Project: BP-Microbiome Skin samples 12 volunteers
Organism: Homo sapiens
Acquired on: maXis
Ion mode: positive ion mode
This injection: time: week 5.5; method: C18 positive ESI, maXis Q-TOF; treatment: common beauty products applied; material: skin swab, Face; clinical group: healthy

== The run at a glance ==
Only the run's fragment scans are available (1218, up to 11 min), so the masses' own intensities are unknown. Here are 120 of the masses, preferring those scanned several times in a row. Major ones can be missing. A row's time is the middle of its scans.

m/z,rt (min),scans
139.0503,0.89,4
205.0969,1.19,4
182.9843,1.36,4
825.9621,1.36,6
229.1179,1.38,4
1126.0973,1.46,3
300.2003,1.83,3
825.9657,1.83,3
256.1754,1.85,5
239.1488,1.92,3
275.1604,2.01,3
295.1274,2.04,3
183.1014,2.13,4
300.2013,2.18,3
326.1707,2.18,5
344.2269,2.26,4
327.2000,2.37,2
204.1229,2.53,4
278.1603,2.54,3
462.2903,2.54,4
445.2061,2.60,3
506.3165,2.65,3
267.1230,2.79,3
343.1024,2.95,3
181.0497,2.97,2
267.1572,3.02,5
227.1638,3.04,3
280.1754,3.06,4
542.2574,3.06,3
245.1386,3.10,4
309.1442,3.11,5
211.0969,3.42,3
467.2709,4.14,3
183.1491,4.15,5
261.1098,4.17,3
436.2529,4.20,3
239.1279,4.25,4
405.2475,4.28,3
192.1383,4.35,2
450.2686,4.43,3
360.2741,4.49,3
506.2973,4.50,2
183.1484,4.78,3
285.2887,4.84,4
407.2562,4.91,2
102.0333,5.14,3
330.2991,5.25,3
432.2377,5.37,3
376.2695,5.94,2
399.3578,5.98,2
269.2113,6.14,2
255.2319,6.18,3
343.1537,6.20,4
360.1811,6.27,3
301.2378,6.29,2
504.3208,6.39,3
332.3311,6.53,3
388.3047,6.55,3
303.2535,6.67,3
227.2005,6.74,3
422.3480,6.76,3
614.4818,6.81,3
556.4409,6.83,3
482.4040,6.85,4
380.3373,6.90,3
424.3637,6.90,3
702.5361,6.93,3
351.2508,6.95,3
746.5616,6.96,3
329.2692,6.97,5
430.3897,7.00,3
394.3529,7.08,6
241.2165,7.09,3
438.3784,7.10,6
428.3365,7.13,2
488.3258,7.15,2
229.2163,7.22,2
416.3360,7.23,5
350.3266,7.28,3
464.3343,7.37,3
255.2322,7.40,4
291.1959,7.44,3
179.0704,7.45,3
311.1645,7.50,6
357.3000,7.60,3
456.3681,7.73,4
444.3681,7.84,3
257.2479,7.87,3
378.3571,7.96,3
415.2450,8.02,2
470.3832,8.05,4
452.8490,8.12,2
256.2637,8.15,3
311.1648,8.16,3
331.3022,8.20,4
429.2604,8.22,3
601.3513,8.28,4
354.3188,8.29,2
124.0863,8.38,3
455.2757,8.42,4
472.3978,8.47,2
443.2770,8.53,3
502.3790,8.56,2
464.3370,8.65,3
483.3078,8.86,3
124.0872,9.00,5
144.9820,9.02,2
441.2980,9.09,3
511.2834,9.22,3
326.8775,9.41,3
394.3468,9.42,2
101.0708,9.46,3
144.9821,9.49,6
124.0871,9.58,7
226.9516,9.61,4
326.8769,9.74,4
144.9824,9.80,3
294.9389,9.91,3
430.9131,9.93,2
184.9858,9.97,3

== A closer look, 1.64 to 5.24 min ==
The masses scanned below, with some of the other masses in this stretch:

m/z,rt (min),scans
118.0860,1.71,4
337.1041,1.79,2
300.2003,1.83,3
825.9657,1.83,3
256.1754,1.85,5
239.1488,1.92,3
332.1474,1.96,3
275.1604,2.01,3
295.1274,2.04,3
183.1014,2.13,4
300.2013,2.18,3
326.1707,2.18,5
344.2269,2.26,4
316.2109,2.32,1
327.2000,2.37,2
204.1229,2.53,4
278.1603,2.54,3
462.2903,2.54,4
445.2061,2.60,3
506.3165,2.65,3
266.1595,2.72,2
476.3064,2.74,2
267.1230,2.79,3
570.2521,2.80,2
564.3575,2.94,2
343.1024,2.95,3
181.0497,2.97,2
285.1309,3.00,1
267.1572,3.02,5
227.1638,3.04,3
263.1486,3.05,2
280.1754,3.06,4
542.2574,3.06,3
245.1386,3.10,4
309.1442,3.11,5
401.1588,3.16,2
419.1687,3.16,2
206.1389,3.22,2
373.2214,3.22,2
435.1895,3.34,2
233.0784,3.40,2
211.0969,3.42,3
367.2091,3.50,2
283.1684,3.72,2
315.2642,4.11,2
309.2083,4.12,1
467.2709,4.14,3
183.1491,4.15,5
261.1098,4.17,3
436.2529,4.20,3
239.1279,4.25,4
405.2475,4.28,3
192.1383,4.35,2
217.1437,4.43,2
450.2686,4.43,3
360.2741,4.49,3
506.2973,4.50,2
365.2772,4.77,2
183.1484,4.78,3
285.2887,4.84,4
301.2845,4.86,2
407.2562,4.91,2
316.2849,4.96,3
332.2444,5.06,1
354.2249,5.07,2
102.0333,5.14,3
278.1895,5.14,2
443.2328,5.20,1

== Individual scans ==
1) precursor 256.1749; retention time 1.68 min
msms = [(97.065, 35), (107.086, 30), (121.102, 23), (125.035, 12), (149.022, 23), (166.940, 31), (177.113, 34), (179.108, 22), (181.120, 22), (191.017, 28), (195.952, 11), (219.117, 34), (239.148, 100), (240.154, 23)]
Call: Likely pentaethylene glycol, OCCOCCOCCOCCOCCO (C10H22O6, [M+NH4]+). This scan alone may not settle the call.
Assigned peaks: 239.148 C10H23O6+ (NH3 lost); 177.113 C8H17O4+ (*CCOCCOCCOCCO); 121.102 C9H13+; 107.086 C8H11+; 97.065 C6H9O+
Structure candidates for C10H22O6 [M+NH4]+, most likely first: pentaethylene glycol, OCCOCCOCCOCCOCCO, p=82%; other, p=18%

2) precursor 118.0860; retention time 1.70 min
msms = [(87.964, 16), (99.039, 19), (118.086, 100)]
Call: Ion formula probably C5H12NO2+. This scan alone may not settle the call.

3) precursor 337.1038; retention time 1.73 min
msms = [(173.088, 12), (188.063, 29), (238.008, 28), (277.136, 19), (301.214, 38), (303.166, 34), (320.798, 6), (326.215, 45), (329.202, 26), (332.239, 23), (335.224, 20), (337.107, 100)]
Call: Ion formula probably C18H18NaO5+. Another ion of the same compound would help confirm this. Much of the strong signal is not assigned to this ion.

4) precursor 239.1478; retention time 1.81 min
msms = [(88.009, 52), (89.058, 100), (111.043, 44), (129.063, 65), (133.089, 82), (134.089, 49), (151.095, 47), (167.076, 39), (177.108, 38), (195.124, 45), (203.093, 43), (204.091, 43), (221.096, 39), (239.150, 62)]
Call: Comes out with scan 1, and the two masses fit one molecule, C10H22O6, as [M+NH4]+ there and [M+H]+ here. The ion is then C10H23O6+.

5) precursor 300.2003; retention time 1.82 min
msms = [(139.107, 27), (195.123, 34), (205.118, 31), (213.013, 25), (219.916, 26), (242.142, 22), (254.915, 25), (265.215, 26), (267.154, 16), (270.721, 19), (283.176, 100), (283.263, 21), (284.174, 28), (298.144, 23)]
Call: Ion formula probably C12H30NO7+. This scan alone may not settle the call. Much of the strong signal is not assigned to this ion.

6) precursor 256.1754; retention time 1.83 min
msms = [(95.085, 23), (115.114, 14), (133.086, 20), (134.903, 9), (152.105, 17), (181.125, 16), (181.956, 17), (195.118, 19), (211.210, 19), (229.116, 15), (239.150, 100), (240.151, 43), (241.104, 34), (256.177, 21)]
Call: Ion formula C10H26NO6+; adduct and structure open. This scan alone may not settle the call.

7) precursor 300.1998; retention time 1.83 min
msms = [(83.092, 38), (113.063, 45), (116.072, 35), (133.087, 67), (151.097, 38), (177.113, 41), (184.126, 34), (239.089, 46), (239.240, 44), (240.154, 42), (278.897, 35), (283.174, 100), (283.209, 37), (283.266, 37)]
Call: Ion formula probably C12H30NO7+. This scan alone may not settle the call. Much of the strong signal is not assigned to this ion.

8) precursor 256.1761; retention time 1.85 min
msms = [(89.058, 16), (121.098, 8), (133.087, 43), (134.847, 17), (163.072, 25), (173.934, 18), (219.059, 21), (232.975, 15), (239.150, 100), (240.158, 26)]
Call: Likely pentaethylene glycol, OCCOCCOCCOCCOCCO (C10H22O6, [M+NH4]+). This scan alone may not settle the call.
Assigned peaks: 239.150 C10H23O6+ (NH3 lost); 133.087 C6H13O3+ (*CCOCCOCCO)
Structure candidates for C10H22O6 [M+NH4]+, most likely first: pentaethylene glycol, OCCOCCOCCOCCOCCO, p=82%; other, p=18%

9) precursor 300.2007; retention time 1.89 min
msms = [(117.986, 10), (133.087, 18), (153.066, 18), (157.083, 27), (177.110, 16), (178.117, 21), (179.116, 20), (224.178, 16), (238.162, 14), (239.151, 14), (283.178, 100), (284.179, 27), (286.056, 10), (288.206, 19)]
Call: Ion formula C12H30NO7+; adduct and structure open. This scan alone may not settle the call.

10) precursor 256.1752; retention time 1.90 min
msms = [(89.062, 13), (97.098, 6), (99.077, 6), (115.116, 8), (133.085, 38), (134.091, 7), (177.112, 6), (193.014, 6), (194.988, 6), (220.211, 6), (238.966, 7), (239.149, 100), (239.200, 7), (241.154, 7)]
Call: Likely pentaethylene glycol, OCCOCCOCCOCCOCCO (C10H22O6, [M+NH4]+). This scan alone may not settle the call.
Assigned peaks: 239.149 C10H23O6+ (NH3 lost); 177.112 C8H17O4+ (*CCOCCOCCOCCO); 133.085 C6H13O3+ (*CCOCCOCCO)
Structure candidates for C10H22O6 [M+NH4]+, most likely first: pentaethylene glycol, OCCOCCOCCOCCOCCO, p=82%; other, p=18%

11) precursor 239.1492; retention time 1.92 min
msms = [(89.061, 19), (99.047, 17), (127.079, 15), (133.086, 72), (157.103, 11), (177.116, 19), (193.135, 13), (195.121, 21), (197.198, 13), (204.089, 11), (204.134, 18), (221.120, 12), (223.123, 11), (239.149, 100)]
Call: This mass peaks at the same time as that of scan 1, and together they fit one molecule, C10H22O6, as [M+NH4]+ there and [M+H]+ here. The ion is then C10H23O6+.

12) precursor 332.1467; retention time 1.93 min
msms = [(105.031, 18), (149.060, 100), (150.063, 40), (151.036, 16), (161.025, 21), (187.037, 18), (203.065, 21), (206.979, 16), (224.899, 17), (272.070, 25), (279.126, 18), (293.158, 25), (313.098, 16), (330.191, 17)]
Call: Ion formula probably C18H22NO5+. This scan alone may not settle the call. Much of the strong signal is not assigned to this ion.

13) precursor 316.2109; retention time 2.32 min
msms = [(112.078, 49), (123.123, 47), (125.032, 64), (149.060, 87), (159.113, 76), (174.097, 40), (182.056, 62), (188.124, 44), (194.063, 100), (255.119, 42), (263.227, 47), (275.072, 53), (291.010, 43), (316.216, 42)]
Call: Ion formula probably C16H30NO5+. This spectrum alone may not be enough to confirm it. Much of the strong signal is not assigned to this ion.

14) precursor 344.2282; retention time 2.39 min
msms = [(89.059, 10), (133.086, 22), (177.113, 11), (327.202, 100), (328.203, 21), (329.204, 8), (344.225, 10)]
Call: [M+NH4]+ of C14H30O8: heptaethylene glycol, OCCOCCOCCOCCOCCOCCOCCO. Likely class: Organooxygen compounds.
Assigned peaks: 344.225 precursor; 327.202 C14H31O8+ (NH3 lost); 177.113 C8H17O4+ (*CCOCCOCCOCCO); 133.086 C6H13O3+ (*CCOCCOCCO); 89.059 C4H9O2+ (*CCOCCO)
Structure candidates for C14H30O8 [M+NH4]+, most likely first: heptaethylene glycol, OCCOCCOCCOCCOCCOCCOCCO, p=94%; other, p=6%

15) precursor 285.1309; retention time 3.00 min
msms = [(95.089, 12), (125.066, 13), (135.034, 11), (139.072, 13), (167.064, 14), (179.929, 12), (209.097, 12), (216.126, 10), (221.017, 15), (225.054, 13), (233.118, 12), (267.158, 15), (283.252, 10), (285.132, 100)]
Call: Ion formula probably C12H22NaO6+. Another ion of the same compound would help confirm this. Much of the strong signal is not assigned to this ion.

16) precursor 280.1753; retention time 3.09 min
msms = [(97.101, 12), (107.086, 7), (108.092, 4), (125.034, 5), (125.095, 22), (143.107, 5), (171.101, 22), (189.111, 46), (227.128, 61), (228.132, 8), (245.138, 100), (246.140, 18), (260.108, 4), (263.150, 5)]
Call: C12H26NO6+; most likely C12H22O6 as [M+NH4]+. No structure assigned.
Assigned peaks: 263.150 C12H23O6+ (NH3 lost); 245.138 C12H21O5+ (H2O + NH3 lost); 227.128 C12H19O4+ (2 H2O + NH3 lost); 189.111 C9H17O4+ (C3H9NO2 lost); 171.101 C9H15O3+; 143.107 C8H15O2+; 125.095 C8H13O+; 107.086 C8H11+; 97.101 C7H13+

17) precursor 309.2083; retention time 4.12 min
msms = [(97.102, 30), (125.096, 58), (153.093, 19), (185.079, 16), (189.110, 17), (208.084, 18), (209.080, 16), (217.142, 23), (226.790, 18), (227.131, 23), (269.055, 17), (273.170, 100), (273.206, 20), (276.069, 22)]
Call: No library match. No confident formula. Fragments with one fitting formula: 97.102 C7H13+.

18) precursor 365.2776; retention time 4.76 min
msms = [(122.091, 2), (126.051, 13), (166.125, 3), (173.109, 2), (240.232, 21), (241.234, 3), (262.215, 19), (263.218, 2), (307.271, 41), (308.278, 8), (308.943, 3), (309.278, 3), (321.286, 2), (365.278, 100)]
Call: [M+Na]+ of C19H38N2O3; probably Lauramidopropyl betaine, CCCCCCCCCCCC(=O)NCCC[N+](C)(C)CC(=O)[O-] or a near isomer. Likely class: Carboxylic acids and derivatives.
Assigned peaks: 365.278 precursor; 321.286 C18H38N2NaO+ (CO2 lost); 309.278 C18H38NaO2+ (CN2O lost); 240.232 C15H30NO+; 126.051 C4H9NNaO2+

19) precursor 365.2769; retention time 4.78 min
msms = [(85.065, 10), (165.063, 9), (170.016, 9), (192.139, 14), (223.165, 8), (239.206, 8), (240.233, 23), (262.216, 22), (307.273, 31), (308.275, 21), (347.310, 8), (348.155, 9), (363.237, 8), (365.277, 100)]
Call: Lauramidopropyl betaine, CCCCCCCCCCCC(=O)NCCC[N+](C)(C)CC(=O)[O-] or a close isomer (C19H38N2O3, [M+Na]+).
Assigned peaks: 365.277 precursor; 262.216 C17H28NO+; 240.233 C15H30NO+; 223.165 C12H24NaO2+; 192.139 C12H18NO+; 165.063 C6H10N2NaO2+; 85.065 C5H9O+

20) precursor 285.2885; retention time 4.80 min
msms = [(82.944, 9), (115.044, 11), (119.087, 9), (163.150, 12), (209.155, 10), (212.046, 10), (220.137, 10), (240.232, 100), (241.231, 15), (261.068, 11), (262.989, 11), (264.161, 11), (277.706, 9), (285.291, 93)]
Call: C17H37N2O+; most likely C17H36N2O as [M+H]+. No structure assigned. This scan alone may not settle the call.
Assigned peaks: 285.291 precursor; 240.232 C15H30NO+ (C2H7N lost)
Structure candidates for C17H36N2O [M+H]+, most likely first: N-[3-(Dimethylamino)propyl]dodecanamide, CCCCCCCCCCCC(=O)NCCCN(C)C, p=15%; other, p=85%

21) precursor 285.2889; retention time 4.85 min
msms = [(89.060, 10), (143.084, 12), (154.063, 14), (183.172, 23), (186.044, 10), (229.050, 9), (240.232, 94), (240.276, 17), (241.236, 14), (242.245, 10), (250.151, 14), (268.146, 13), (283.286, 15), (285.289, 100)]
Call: Ion formula C17H37N2O+; adduct and structure open. This scan alone may not settle the call.

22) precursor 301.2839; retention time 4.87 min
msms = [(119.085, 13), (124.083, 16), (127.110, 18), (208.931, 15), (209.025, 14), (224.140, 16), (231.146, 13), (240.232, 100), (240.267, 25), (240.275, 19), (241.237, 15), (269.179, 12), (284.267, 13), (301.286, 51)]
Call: Ion formula probably C17H37N2O2+. This scan alone may not settle the call.

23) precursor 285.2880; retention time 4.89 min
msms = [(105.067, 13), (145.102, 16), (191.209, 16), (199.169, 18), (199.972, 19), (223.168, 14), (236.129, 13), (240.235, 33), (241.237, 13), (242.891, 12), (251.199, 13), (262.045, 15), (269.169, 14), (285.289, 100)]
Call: Ion formula C17H37N2O+; adduct and structure open. This scan alone may not settle the call. Much of the strong signal is not assigned to this ion.

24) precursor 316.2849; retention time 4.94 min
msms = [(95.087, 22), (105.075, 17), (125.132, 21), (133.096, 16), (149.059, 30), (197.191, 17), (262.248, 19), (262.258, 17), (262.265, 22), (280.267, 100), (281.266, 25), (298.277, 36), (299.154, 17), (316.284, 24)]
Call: Ion formula probably C18H38NO3+. Much of the strong signal is not assigned to this ion.

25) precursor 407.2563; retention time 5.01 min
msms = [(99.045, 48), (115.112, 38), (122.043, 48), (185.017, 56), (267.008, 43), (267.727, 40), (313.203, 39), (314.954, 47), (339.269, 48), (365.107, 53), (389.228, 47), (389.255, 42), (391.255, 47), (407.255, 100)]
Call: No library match. No confident formula. Fragments with one fitting formula: 99.045 C5H7O2+.

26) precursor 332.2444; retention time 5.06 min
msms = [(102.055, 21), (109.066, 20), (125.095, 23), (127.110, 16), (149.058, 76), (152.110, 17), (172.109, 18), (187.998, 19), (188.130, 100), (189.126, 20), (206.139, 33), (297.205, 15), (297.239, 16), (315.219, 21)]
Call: Ion formula C17H34NO5+; adduct and structure open. This scan alone may not settle the call.

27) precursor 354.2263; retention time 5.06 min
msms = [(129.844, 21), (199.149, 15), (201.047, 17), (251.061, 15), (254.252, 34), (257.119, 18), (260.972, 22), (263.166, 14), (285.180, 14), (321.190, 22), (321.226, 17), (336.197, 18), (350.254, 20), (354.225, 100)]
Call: Ion formula C17H33NNaO5+; adduct and structure open. Another ion of the same compound would help confirm this.

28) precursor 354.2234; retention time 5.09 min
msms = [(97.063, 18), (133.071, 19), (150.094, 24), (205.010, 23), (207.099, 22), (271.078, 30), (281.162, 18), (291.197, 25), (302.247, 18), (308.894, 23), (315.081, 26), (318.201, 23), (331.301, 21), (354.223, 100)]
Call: Ion formula probably C17H33NNaO5+. Another ion of the same compound would help confirm this.

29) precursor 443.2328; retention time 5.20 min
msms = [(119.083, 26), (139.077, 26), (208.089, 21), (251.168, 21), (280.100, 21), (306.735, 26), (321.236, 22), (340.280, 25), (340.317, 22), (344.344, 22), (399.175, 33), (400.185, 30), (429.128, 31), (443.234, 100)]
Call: Ion formula probably C28H31N2O3+. Much of the strong signal is not assigned to this ion.

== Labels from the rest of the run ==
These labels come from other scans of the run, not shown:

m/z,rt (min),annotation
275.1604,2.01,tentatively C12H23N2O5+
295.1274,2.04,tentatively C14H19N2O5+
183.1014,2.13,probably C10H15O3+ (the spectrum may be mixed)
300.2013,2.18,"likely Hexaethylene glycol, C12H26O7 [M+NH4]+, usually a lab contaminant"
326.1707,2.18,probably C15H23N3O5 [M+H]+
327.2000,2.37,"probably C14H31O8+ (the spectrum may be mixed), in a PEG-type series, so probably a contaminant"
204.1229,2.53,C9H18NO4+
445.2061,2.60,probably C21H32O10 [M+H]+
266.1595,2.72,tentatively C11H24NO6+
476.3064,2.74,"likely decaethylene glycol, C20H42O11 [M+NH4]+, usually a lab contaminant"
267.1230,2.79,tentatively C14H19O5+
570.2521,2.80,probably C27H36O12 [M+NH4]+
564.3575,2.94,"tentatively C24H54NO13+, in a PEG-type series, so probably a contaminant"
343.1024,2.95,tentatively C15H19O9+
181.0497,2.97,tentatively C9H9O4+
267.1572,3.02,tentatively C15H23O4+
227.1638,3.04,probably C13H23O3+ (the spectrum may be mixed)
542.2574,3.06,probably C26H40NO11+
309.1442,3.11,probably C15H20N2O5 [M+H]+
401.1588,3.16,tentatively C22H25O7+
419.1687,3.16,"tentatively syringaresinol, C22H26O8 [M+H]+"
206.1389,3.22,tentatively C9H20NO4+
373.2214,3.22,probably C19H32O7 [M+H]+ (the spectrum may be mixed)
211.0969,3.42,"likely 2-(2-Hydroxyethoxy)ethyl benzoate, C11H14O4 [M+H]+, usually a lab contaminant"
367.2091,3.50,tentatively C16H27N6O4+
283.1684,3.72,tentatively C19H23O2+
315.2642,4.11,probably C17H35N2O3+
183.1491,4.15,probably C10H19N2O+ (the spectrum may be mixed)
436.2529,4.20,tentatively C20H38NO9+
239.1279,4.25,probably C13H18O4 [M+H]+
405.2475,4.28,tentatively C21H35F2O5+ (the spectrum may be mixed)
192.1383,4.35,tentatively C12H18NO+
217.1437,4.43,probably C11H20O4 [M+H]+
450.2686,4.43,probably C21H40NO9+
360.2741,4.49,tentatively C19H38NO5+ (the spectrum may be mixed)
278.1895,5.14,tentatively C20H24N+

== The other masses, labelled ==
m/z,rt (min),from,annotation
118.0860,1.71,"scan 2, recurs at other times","tentatively C5H12NO2+ (perhaps background, or a peak's tail)"
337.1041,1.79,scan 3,tentatively C18H18NaO5+ (the spectrum may be mixed)
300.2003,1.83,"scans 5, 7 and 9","tentatively C12H30NO7+ (the spectrum may be mixed), in a PEG-type series, so probably a contaminant"
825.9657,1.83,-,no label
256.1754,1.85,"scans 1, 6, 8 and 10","likely pentaethylene glycol, C10H22O6 [M+NH4]+, usually a lab contaminant"
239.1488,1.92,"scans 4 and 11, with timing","probably [M+H]+ of the molecule that gives 256.1754 (likely pentaethylene glycol), usually a lab contaminant"
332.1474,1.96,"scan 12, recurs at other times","tentatively C18H22NO5+ (the spectrum may be mixed) (perhaps background, or a peak's tail)"
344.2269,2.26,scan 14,"heptaethylene glycol, C14H30O8 [M+NH4]+, usually a lab contaminant"
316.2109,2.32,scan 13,tentatively C16H30NO5+ (the spectrum may be mixed)
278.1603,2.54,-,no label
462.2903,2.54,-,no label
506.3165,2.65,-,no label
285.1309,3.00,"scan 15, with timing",probably [M+Na]+ of the molecule that gives 280.1754 (C12H22O6)
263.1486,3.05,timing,probably [M+H]+ of the molecule that gives 280.1754 (C12H22O6)
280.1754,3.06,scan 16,probably C12H22O6 [M+NH4]+
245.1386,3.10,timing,probably [M+H-H2O]+ of the molecule that gives 280.1754 (C12H22O6)
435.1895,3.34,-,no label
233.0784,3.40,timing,"probably [M+Na]+ of the molecule that gives 211.0969 (likely 2-(2-Hydroxyethoxy)ethyl benzoate), usually a lab contaminant"
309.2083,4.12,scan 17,no label
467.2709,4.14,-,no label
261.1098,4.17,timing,probably [M+Na]+ of the molecule that gives 239.1279 (C13H18O4)
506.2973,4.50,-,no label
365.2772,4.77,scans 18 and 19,"likely Lauramidopropyl betaine or an isomer, C19H38N2O3 [M+Na]+, usually a lab contaminant"
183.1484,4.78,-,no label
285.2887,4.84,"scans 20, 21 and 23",probably C17H36N2O [M+H]+
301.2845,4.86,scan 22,tentatively C17H37N2O2+
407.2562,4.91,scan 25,no label
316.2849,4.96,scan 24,tentatively C18H38NO3+ (the spectrum may be mixed)
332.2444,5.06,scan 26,probably C17H34NO5+
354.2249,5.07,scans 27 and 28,probably C17H33NNaO5+
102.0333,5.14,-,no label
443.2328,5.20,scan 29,tentatively C28H31N2O3+ (the spectrum may be mixed)

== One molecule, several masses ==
- At 1.85 min, 2 masses probably come from one molecule, likely pentaethylene glycol (C10H22O6), usually a lab contaminant: 256.1754 [M+NH4]+ and 239.1488 [M+H]+.
- At 3.06 min, 4 masses probably come from one molecule, C12H22O6: 280.1754 [M+NH4]+, 263.1486 [M+H]+, 285.1309 [M+Na]+ and 245.1386 [M+H-H2O]+.
- At 3.42 min, 2 masses probably come from one molecule, likely 2-(2-Hydroxyethoxy)ethyl benzoate (C11H14O4), usually a lab contaminant: 211.0969 [M+H]+ and 233.0784 [M+Na]+.
- At 4.25 min, 2 masses probably come from one molecule, C13H18O4: 239.1279 [M+H]+ and 261.1098 [M+Na]+.